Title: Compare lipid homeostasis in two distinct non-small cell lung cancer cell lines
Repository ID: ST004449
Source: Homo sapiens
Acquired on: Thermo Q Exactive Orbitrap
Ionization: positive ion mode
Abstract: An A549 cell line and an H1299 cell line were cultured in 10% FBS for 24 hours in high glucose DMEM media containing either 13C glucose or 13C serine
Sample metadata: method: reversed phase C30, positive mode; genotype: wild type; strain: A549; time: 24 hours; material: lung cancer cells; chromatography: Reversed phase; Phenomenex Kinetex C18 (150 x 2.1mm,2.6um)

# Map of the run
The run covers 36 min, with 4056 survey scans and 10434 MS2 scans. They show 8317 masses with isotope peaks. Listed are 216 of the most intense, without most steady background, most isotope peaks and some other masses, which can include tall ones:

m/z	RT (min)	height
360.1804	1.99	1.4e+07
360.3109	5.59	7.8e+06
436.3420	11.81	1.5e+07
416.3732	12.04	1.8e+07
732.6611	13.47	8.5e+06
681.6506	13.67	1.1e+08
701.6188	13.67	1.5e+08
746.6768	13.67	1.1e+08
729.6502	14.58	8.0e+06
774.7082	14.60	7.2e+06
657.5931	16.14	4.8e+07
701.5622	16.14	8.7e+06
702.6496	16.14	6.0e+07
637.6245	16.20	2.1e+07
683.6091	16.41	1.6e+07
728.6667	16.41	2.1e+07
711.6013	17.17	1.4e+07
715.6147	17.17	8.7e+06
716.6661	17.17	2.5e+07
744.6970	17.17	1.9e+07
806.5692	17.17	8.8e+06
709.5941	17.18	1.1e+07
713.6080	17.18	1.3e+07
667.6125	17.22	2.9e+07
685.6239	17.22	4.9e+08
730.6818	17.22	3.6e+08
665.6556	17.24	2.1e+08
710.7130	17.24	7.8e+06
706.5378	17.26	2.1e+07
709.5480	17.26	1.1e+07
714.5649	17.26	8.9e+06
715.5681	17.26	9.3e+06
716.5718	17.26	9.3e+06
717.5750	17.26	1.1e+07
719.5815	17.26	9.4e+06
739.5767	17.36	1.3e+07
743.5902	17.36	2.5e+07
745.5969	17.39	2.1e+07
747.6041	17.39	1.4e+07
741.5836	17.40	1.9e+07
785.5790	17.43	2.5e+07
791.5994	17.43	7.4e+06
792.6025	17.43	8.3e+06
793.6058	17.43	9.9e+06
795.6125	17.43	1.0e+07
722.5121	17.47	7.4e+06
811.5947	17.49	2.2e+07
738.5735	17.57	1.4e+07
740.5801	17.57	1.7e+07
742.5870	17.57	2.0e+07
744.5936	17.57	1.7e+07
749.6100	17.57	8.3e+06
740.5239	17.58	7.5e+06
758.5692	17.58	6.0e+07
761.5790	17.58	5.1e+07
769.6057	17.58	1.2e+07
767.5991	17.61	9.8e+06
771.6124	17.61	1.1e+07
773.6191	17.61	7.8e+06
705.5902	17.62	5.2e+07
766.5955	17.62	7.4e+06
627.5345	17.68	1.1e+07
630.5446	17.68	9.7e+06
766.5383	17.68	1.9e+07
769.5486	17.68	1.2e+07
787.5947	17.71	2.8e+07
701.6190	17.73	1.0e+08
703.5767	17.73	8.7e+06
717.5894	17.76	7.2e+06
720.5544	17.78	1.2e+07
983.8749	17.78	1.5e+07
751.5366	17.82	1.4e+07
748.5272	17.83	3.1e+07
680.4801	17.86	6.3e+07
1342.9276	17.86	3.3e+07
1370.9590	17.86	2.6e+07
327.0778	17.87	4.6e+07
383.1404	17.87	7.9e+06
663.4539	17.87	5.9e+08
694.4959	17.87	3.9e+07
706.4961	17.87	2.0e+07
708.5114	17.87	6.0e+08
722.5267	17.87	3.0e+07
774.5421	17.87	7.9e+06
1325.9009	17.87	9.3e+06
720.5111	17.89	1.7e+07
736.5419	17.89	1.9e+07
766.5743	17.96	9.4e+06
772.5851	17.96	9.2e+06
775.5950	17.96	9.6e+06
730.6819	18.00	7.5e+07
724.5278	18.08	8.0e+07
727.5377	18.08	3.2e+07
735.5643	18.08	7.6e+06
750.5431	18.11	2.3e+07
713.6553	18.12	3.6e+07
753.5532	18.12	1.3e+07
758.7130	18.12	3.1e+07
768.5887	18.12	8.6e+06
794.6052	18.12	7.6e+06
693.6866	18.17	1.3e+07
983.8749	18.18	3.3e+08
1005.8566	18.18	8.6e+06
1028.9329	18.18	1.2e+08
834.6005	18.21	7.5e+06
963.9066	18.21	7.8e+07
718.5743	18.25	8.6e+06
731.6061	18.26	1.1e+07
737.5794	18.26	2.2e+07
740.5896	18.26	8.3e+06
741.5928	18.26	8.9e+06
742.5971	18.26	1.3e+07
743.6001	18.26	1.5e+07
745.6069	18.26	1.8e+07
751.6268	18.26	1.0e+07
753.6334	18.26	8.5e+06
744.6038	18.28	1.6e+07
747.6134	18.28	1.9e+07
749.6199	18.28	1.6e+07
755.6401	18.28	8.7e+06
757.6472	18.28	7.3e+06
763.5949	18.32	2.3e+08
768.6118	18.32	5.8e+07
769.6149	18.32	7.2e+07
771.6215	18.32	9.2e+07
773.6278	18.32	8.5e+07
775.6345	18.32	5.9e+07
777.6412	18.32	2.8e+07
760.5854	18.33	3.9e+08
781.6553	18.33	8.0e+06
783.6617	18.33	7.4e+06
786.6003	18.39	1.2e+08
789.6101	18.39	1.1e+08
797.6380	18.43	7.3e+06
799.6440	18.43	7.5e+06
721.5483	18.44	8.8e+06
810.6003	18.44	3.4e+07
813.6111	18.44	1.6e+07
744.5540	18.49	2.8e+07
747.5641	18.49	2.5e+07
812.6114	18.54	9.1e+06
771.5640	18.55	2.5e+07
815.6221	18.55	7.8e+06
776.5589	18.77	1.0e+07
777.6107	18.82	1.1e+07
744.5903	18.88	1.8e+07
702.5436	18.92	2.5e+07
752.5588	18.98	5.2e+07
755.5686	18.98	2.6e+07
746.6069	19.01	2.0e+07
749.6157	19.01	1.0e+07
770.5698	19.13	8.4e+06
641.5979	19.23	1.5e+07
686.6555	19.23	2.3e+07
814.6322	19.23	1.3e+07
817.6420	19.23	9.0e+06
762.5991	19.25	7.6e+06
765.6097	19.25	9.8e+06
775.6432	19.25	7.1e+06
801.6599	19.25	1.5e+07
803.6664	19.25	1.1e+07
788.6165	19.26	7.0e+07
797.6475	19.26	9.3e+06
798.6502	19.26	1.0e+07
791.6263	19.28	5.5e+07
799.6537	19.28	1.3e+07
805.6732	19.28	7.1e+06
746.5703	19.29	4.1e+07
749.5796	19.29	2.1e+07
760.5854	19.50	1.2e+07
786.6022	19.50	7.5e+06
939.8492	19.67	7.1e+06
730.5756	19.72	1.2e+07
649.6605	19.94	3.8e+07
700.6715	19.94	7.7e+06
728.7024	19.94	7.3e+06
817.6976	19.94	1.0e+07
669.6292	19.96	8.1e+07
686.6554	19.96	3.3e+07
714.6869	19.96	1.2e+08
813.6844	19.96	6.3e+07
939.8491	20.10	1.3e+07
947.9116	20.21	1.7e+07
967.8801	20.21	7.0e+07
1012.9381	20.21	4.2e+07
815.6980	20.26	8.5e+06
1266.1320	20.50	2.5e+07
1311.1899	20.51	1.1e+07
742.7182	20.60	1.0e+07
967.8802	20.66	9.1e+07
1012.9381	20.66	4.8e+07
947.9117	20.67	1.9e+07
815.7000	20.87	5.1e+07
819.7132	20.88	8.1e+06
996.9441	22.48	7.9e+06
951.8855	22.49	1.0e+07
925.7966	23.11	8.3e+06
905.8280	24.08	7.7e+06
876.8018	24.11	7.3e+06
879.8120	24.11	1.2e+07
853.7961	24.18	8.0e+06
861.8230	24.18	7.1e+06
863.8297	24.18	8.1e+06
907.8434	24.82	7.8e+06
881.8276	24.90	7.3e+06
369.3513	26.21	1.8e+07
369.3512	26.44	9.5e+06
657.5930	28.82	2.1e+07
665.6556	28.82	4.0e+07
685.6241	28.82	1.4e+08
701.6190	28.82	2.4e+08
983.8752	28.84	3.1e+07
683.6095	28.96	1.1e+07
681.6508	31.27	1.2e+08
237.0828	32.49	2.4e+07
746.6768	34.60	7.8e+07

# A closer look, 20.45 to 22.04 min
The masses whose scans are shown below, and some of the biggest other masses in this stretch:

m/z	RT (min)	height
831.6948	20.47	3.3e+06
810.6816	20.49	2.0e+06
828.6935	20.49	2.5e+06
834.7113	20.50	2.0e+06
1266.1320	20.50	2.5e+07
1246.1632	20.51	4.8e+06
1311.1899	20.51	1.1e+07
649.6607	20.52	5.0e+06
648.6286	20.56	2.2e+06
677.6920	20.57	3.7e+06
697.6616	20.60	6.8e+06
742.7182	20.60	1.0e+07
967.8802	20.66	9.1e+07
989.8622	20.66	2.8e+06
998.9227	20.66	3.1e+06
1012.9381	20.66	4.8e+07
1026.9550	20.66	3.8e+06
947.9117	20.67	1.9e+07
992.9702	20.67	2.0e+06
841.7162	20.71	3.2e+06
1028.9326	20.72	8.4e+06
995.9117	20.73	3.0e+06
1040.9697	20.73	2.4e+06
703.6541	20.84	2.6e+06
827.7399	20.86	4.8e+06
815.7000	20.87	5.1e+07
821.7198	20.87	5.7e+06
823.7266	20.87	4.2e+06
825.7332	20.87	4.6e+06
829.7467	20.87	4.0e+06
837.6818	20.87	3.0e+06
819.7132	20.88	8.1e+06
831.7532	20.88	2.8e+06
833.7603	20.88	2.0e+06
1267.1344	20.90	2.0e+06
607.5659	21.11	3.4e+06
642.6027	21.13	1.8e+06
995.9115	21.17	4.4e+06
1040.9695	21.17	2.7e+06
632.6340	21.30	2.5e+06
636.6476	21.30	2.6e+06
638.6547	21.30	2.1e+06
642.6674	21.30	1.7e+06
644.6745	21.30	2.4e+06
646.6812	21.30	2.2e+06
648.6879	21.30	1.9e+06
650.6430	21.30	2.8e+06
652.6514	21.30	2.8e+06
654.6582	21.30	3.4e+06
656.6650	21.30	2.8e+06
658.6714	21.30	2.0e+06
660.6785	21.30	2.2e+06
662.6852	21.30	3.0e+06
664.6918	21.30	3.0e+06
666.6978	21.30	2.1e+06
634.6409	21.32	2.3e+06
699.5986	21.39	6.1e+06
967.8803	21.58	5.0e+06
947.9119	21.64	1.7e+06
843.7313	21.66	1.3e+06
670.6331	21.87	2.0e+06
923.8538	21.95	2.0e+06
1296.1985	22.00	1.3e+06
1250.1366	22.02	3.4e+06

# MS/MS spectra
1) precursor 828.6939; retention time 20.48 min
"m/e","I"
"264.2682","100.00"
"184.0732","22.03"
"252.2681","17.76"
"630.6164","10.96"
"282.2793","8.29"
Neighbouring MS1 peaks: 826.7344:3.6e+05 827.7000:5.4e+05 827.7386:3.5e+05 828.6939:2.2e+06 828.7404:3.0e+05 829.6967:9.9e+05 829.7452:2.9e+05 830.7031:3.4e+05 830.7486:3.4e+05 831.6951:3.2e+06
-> Ion C48H94NO9+, likely [M+H]+ of C48H93NO9; structure open. Estimated probability 0.91.
Assigned peaks: 630.6164 = C42H80NO2+; 282.2793 = C18H36NO+; 264.2682 = C18H34N+; 252.2681 = C17H34N+

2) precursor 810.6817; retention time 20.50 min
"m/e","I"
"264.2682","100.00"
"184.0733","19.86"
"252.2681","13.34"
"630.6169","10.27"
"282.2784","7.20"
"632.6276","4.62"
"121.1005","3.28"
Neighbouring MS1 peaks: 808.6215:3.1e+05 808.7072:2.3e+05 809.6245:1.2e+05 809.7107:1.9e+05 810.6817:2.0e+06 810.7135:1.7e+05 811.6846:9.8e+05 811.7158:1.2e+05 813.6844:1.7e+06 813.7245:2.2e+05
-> HexCer 18:1;O2/24:1, C48H91NO8, [M+H]+; hexosylceramide by its class-specific fragments.
Assigned peaks: 630.6169 = C42H80NO2+; 282.2784 = C18H36NO+; 264.2682 = C18H34N+; 252.2681 = C17H34N+

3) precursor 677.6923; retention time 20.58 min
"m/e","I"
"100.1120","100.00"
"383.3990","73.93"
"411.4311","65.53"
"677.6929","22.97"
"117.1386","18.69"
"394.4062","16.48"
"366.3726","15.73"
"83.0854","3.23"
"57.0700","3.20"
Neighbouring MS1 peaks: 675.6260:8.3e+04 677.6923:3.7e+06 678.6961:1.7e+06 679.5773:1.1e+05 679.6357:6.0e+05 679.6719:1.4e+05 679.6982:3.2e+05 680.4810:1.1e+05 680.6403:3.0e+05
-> Ion C44H89N2O2+, likely [M+H]+ of C44H88N2O2; structure open. Estimated probability 0.91. Likely class: Fatty Acyls.
Assigned peaks: 677.6929 = C44H89N2O2+ precursor; 411.4311 = C26H55N2O+; 394.4062 = C26H52NO+; 383.3990 = C24H51N2O+; 366.3726 = C24H48NO+; 117.1386 = C6H17N2+; 100.1120 = C6H14N+
Possible structures for C44H88N2O2 [M+H]+ (probability): 0.16 CCCCCCCCCCCCCCCCCCCC(=O)NCCCCCCNC(=O)CCCCCCCCCCCCCCCCC (in silico); 0.84 other

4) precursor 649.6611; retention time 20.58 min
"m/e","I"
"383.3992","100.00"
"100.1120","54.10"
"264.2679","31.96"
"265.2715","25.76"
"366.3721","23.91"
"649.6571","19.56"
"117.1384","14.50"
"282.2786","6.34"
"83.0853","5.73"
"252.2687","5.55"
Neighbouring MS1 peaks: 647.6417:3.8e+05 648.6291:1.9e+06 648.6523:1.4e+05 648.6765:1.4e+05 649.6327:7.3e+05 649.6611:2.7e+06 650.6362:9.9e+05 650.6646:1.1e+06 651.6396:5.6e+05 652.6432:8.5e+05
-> [M+H]+ of C42H84N2O2; a weak lead is N-[6-(octadecanoylamino)hexyl]octadecanamide, CCCCCCCCCCCCCCCCCC(=O)NCCCCCCNC(=O)CCCCCCCCCCCCCCCCC or something close to it. Estimated probability 0.51.
Assigned peaks: 649.6571 = C42H85N2O2+ precursor; 383.3992 = C24H51N2O+; 366.3721 = C24H48NO+; 282.2786 = C18H36NO+; 264.2679 = C18H34N+; 252.2687 = C17H34N+; 117.1384 = C6H17N2+; 100.1120 = C6H14N+; 83.0853 = C6H11+
Possible structures for C42H84N2O2 [M+H]+ (probability): 0.40 N-[6-(octadecanoylamino)hexyl]octadecanamide, CCCCCCCCCCCCCCCCCC(=O)NCCCCCCNC(=O)CCCCCCCCCCCCCCCCC; 0.60 other

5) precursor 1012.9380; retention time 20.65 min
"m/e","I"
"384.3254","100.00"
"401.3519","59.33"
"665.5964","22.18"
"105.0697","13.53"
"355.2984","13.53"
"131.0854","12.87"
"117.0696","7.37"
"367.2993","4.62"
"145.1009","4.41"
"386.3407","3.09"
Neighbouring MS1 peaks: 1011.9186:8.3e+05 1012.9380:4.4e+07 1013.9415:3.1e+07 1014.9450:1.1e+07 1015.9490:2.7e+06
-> Small ions: 131.0854 C10H11+, 117.0696 C9H9+, 105.0697 C8H9+.

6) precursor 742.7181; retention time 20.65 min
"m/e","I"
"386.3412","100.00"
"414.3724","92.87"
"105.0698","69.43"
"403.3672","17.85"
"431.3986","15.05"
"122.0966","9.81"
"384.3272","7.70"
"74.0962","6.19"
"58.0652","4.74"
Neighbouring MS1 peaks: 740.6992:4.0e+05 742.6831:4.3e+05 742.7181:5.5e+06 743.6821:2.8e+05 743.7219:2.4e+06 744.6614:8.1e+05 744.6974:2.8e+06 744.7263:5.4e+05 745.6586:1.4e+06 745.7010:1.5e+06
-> Ranked ion formulas (unconfirmed): C48H92N3O2+ 0.64. If C48H92N3O2+: assigned ions: 431.3986 C28H51N2O+, 414.3724 C28H48NO+, 403.3672 C26H47N2O+, 386.3412 C26H44NO+, 384.3272 C26H42NO+, 122.0966 C8H12N+, 105.0698 C8H9+, 74.0962 C4H12N+, 58.0652 C3H8N+.

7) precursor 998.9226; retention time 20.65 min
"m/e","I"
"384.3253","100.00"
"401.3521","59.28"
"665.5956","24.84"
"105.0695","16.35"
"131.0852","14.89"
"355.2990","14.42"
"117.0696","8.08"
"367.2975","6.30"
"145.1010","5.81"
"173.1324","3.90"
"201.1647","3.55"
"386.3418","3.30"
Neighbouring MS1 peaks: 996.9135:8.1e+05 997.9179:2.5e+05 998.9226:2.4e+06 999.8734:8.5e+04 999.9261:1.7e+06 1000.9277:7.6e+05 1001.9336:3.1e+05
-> Small ions: 145.1010 C11H13+, 131.0852 C10H11+, 117.0696 C9H9+, 105.0695 C8H9+.

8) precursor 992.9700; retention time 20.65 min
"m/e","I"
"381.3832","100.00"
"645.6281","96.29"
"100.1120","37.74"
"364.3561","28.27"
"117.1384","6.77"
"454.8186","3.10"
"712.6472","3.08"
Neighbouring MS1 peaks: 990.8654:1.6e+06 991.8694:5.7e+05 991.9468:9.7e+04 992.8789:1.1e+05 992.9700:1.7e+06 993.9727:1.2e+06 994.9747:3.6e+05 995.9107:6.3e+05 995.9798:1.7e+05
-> Small ions: 117.1384 C6H17N2+, 100.1120 C6H14N+.

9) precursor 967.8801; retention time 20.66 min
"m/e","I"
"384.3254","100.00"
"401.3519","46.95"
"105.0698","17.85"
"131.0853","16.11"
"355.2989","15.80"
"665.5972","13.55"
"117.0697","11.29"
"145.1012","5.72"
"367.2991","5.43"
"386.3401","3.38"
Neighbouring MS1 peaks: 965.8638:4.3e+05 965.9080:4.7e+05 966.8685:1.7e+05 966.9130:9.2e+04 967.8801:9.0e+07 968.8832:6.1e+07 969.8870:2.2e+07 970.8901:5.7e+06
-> Small ions: 145.1012 C11H13+, 131.0853 C10H11+, 117.0697 C9H9+, 105.0698 C8H9+.

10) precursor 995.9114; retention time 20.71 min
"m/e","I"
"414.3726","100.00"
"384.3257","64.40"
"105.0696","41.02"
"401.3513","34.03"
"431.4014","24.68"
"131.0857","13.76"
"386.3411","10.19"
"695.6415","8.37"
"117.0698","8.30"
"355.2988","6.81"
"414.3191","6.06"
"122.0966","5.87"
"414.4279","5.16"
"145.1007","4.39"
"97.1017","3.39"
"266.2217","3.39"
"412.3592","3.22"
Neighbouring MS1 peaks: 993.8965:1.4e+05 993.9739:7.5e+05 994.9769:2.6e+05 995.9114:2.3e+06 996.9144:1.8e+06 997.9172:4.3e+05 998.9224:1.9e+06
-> Small ions: 131.0857 C10H11+, 122.0966 C8H12N+, 117.0698 C9H9+, 105.0696 C8H9+.

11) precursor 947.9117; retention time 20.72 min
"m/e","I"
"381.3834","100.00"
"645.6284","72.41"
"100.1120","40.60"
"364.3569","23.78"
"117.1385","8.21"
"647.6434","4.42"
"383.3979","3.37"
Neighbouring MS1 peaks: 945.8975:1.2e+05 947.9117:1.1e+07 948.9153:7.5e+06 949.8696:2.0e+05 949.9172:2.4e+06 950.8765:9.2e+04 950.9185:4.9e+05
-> Small ions: 117.1385 C6H17N2+, 100.1120 C6H14N+.

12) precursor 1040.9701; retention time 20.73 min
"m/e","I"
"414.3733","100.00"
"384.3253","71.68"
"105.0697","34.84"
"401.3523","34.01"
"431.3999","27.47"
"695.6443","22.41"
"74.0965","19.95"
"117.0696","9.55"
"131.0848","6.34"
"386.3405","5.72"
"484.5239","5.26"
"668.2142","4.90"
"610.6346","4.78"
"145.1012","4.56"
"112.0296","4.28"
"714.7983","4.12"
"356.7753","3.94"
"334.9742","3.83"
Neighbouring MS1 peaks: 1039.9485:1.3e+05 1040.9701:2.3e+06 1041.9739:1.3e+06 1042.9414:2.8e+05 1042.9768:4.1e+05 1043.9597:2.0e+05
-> Small ions: 131.0848 C10H11+, 117.0696 C9H9+, 105.0697 C8H9+, 74.0965 C4H12N+.

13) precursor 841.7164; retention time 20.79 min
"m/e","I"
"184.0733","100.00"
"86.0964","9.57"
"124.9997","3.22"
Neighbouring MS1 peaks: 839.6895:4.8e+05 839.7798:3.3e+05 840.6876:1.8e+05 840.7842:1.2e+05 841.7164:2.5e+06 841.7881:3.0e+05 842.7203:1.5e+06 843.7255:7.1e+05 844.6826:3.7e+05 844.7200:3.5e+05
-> sphingomyelin; SM 44:2;O2; C49H97N2O6P; [M+H]+. Sum composition; the individual chains are not resolved.
Assigned peaks: 184.0733 = C5H15NO4P+; 86.0964 = C5H12N+

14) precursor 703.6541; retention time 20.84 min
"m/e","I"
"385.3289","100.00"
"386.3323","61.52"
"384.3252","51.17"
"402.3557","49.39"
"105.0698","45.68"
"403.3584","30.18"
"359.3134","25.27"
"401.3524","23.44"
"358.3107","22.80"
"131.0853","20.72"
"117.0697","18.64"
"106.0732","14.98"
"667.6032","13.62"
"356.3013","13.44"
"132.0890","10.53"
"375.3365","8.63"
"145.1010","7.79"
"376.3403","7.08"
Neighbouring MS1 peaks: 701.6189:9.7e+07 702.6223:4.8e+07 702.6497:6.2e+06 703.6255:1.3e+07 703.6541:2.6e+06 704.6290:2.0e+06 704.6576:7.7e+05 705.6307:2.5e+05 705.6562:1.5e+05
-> Small ions: 145.1010 C11H13+, 131.0853 C10H11+, 117.0697 C9H9+, 105.0698 C8H9+. The spectrum may be mixed.

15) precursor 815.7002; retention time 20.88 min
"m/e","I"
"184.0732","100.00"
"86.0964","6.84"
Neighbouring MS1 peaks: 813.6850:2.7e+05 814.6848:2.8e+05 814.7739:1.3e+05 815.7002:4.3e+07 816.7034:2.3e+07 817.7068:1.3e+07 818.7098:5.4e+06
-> Lipid SM 42:1;O2 (C47H95N2O6P, [M+H]+); chains and positions are not fixed. Estimated probability 0.93.
Assigned peaks: 184.0732 = C5H15NO4P+; 86.0964 = C5H12N+

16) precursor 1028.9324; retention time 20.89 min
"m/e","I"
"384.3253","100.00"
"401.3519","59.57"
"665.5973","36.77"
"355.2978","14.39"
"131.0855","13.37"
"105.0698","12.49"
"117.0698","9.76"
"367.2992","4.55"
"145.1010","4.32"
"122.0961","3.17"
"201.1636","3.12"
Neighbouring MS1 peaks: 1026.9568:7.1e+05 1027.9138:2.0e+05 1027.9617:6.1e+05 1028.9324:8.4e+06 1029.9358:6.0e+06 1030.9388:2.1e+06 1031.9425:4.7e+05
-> Small ions: 131.0855 C10H11+, 117.0698 C9H9+, 105.0698 C8H9+.

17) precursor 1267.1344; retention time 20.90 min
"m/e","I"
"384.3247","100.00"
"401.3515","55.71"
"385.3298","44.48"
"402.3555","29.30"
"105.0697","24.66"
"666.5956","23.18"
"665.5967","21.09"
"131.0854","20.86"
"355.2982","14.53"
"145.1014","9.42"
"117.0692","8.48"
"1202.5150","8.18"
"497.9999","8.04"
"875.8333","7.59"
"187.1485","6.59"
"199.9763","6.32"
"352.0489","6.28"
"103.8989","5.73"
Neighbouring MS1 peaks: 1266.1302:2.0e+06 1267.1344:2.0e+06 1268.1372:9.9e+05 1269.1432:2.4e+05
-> Small ions: 145.1014 C11H13+, 131.0854 C10H11+, 117.0692 C9H9+, 105.0697 C8H9+.

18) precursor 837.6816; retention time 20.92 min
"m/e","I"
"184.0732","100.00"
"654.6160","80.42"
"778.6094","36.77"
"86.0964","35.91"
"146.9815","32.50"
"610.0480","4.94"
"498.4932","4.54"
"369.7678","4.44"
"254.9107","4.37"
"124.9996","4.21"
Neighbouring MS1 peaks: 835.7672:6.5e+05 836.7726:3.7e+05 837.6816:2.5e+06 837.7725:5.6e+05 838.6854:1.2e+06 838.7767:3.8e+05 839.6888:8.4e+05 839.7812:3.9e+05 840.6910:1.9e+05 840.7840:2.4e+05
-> Elutes with scan 15, and together they fit one molecule, C47H95N2O6P, as [M+H]+ there and [M+Na]+ here. That would make the ion C47H95N2NaO6P+.
Assigned peaks: 778.6094 = C44H86NNaO6P+ loss of C3H9N; 146.9815 = C2H5NaO4P+; 86.0964 = C5H12N+

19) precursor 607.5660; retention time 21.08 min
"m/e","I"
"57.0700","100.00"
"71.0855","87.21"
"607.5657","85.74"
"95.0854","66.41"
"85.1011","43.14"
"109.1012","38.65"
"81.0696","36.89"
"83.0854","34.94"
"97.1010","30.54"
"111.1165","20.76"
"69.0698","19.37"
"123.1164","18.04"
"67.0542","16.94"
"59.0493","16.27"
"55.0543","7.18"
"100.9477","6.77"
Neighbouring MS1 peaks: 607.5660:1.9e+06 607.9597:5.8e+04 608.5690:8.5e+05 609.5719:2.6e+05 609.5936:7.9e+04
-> Composition C39H75O4+; not identified further. Estimated probability 1.00. Likely class: Glycerolipids.
Assigned peaks: 607.5657 = C39H75O4+ precursor; 123.1164 = C9H15+; 111.1165 = C8H15+; 109.1012 = C8H13+; 97.1010 = C7H13+; 95.0854 = C7H11+; 85.1011 = C6H13+; 83.0854 = C6H11+; 81.0696 = C6H9+; 71.0855 = C5H11+; 69.0698 = C5H9+; 67.0542 = C5H7+; 59.0493 = C3H7O+; 57.0700 = C4H9+; 55.0543 = C4H7+

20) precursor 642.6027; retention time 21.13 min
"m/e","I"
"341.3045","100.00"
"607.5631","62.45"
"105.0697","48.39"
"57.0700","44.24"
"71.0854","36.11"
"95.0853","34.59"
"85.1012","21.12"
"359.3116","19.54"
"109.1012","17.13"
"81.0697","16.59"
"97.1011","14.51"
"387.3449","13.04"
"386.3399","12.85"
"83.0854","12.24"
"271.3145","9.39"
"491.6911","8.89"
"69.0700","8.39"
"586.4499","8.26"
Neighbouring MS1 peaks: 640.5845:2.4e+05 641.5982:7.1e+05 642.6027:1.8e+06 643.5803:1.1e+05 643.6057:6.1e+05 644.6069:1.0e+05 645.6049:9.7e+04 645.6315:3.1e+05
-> Fragments are those of a diacylglycerol. Mass fits DG 18:0_18:0, C39H76O5, as [M+NH4]+.
Assigned peaks: 607.5631 = C39H75O4+ loss of H2O + NH3; 387.3449 = C23H47O4+; 341.3045 = C21H41O3+; 109.1012 = C8H13+; 105.0697 = C8H9+; 97.1011 = C7H13+; 95.0853 = C7H11+; 85.1012 = C6H13+; 83.0854 = C6H11+; 81.0697 = C6H9+; 71.0854 = C5H11+; 69.0700 = C5H9+; 57.0700 = C4H9+

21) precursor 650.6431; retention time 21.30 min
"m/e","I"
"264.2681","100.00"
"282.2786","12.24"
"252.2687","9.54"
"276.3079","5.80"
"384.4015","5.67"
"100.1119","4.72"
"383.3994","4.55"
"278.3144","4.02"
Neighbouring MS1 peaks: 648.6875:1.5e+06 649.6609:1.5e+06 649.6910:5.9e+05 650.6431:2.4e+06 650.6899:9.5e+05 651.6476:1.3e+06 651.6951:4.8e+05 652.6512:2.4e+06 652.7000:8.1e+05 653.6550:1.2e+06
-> Lipid: Cer 18:1;O2/24:0 (C42H83NO3, [M+H]+).
Assigned peaks: 282.2786 = C18H36NO+; 264.2681 = C18H34N+; 252.2687 = C17H34N+; 100.1119 = C6H14N+

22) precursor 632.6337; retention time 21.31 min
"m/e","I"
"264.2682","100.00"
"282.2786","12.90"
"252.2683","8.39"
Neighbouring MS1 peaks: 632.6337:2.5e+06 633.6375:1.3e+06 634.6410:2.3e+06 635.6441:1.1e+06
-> Composition C42H82NO2+; not identified further. Estimated probability 1.00. Likely class: Sphingolipids.
Assigned peaks: 282.2786 = C18H36NO+; 264.2682 = C18H34N+; 252.2683 = C17H34N+

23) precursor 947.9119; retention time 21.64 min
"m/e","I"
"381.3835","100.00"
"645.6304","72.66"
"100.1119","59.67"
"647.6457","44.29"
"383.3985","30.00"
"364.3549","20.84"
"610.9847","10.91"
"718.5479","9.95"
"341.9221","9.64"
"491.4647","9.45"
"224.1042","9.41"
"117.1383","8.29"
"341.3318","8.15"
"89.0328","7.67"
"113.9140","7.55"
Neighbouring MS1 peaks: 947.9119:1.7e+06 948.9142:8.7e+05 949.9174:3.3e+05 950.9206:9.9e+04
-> Small ions: 117.1383 C6H17N2+, 100.1119 C6H14N+.

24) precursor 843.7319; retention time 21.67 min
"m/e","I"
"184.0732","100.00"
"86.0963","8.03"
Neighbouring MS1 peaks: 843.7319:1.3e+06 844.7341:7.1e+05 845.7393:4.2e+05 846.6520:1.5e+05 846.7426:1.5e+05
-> Fragments are those of a sphingomyelin. Mass fits SM 44:1;O2, C49H99N2O6P, as [M+H]+.
Assigned peaks: 184.0732 = C5H15NO4P+; 86.0963 = C5H12N+

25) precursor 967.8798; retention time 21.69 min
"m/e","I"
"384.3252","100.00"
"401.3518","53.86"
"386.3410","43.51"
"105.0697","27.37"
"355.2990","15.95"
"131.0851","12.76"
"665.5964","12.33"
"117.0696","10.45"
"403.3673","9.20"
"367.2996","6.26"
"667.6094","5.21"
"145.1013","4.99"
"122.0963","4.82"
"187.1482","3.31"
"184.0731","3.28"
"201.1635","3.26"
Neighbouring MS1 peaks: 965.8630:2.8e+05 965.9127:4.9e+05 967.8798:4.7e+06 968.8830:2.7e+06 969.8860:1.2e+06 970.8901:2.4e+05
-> Small ions: 131.0851 C10H11+, 117.0696 C9H9+, 105.0697 C8H9+.

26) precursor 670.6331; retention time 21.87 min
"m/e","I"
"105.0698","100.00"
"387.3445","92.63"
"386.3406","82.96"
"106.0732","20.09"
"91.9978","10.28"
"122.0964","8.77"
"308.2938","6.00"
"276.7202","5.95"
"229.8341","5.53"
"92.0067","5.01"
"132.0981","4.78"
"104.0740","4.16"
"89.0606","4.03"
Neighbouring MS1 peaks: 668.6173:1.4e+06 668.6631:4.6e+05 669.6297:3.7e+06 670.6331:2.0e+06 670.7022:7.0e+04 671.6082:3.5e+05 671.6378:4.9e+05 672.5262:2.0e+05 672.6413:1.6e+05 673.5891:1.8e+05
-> [M+H]+ of C44H80N2O2; a weak lead is CCCCCCCCCCCCCCCCCC(=O)NCc1cccc(CNC(=O)CCCCCCCCCCCCCCCCC)c1 or something close to it. What was isolated is the M+1 isotope of that ion. Estimated probability 0.56.

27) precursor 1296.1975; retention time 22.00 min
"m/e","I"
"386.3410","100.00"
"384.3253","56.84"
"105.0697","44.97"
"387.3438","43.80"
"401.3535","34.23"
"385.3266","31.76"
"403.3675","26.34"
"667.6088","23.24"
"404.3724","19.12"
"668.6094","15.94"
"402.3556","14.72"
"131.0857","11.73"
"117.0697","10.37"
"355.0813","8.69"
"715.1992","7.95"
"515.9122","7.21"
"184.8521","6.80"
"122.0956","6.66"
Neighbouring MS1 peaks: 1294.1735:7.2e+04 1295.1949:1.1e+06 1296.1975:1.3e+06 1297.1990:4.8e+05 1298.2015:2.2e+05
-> Small ions: 131.0857 C10H11+, 122.0956 C8H12N+, 117.0697 C9H9+, 105.0697 C8H9+.

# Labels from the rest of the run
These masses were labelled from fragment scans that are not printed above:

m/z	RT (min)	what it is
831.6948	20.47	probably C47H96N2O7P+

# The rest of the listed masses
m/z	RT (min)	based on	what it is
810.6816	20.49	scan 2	HexCer 18:1;O2/24:1, C48H91NO8 [M+H]+
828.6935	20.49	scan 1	probably C48H93NO9 [M+H]+
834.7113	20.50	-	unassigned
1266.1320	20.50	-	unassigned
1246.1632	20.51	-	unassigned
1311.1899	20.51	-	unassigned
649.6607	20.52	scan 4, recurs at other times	tentatively N-[6-(octadecanoylamino)hexyl]octadecanamide or an isomer, C42H84N2O2 [M+H]+, usually a lab contaminant (perhaps background, or a peak's tail)
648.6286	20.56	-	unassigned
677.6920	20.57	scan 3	probably C44H88N2O2 [M+H]+
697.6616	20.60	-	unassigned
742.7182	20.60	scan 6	unassigned
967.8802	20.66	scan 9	unassigned
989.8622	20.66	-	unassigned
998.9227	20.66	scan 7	unassigned
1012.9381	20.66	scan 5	unassigned
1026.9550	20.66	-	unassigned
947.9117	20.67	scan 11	unassigned
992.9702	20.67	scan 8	unassigned
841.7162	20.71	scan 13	SM 44:2;O2, C49H97N2O6P [M+H]+
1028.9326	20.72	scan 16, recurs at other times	unassigned (perhaps background, or a peak's tail)
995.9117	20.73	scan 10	unassigned
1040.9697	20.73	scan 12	unassigned
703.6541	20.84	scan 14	unassigned
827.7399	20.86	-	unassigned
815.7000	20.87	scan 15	SM 42:1;O2, C47H95N2O6P [M+H]+
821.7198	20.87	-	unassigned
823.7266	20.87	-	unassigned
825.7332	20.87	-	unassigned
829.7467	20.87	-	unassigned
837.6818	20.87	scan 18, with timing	probably [M+Na]+ of the molecule that gives 815.7000 (SM 42:1;O2)
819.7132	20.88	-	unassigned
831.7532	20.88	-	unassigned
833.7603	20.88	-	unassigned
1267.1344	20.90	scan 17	unassigned
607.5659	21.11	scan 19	C39H75O4+
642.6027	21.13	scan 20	DG 18:0_18:0, C39H76O5 [M+NH4]+
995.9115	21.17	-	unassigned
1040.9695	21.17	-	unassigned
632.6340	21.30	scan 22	C42H82NO2+
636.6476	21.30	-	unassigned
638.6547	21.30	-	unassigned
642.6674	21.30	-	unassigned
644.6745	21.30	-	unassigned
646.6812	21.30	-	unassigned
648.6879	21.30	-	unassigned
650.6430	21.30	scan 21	Cer 18:1;O2/24:0, C42H83NO3 [M+H]+
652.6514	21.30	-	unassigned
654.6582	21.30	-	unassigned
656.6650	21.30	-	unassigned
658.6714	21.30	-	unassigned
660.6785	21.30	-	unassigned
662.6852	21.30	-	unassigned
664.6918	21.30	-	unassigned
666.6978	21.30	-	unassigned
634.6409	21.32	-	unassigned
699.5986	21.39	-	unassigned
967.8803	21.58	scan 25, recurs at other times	unassigned (perhaps background, or a peak's tail)
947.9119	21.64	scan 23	unassigned
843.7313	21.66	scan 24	SM 44:1;O2, C49H99N2O6P [M+H]+
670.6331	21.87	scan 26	perhaps an isotope peak of C44H81N2O2+
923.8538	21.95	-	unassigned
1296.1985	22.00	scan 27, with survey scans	probably an isotope peak of 1295.1946
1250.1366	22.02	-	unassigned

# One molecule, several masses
- At 20.87 min, 2 masses probably come from one molecule, SM 42:1;O2 (C47H95N2O6P): 815.7000 [M+H]+ and 837.6818 [M+Na]+.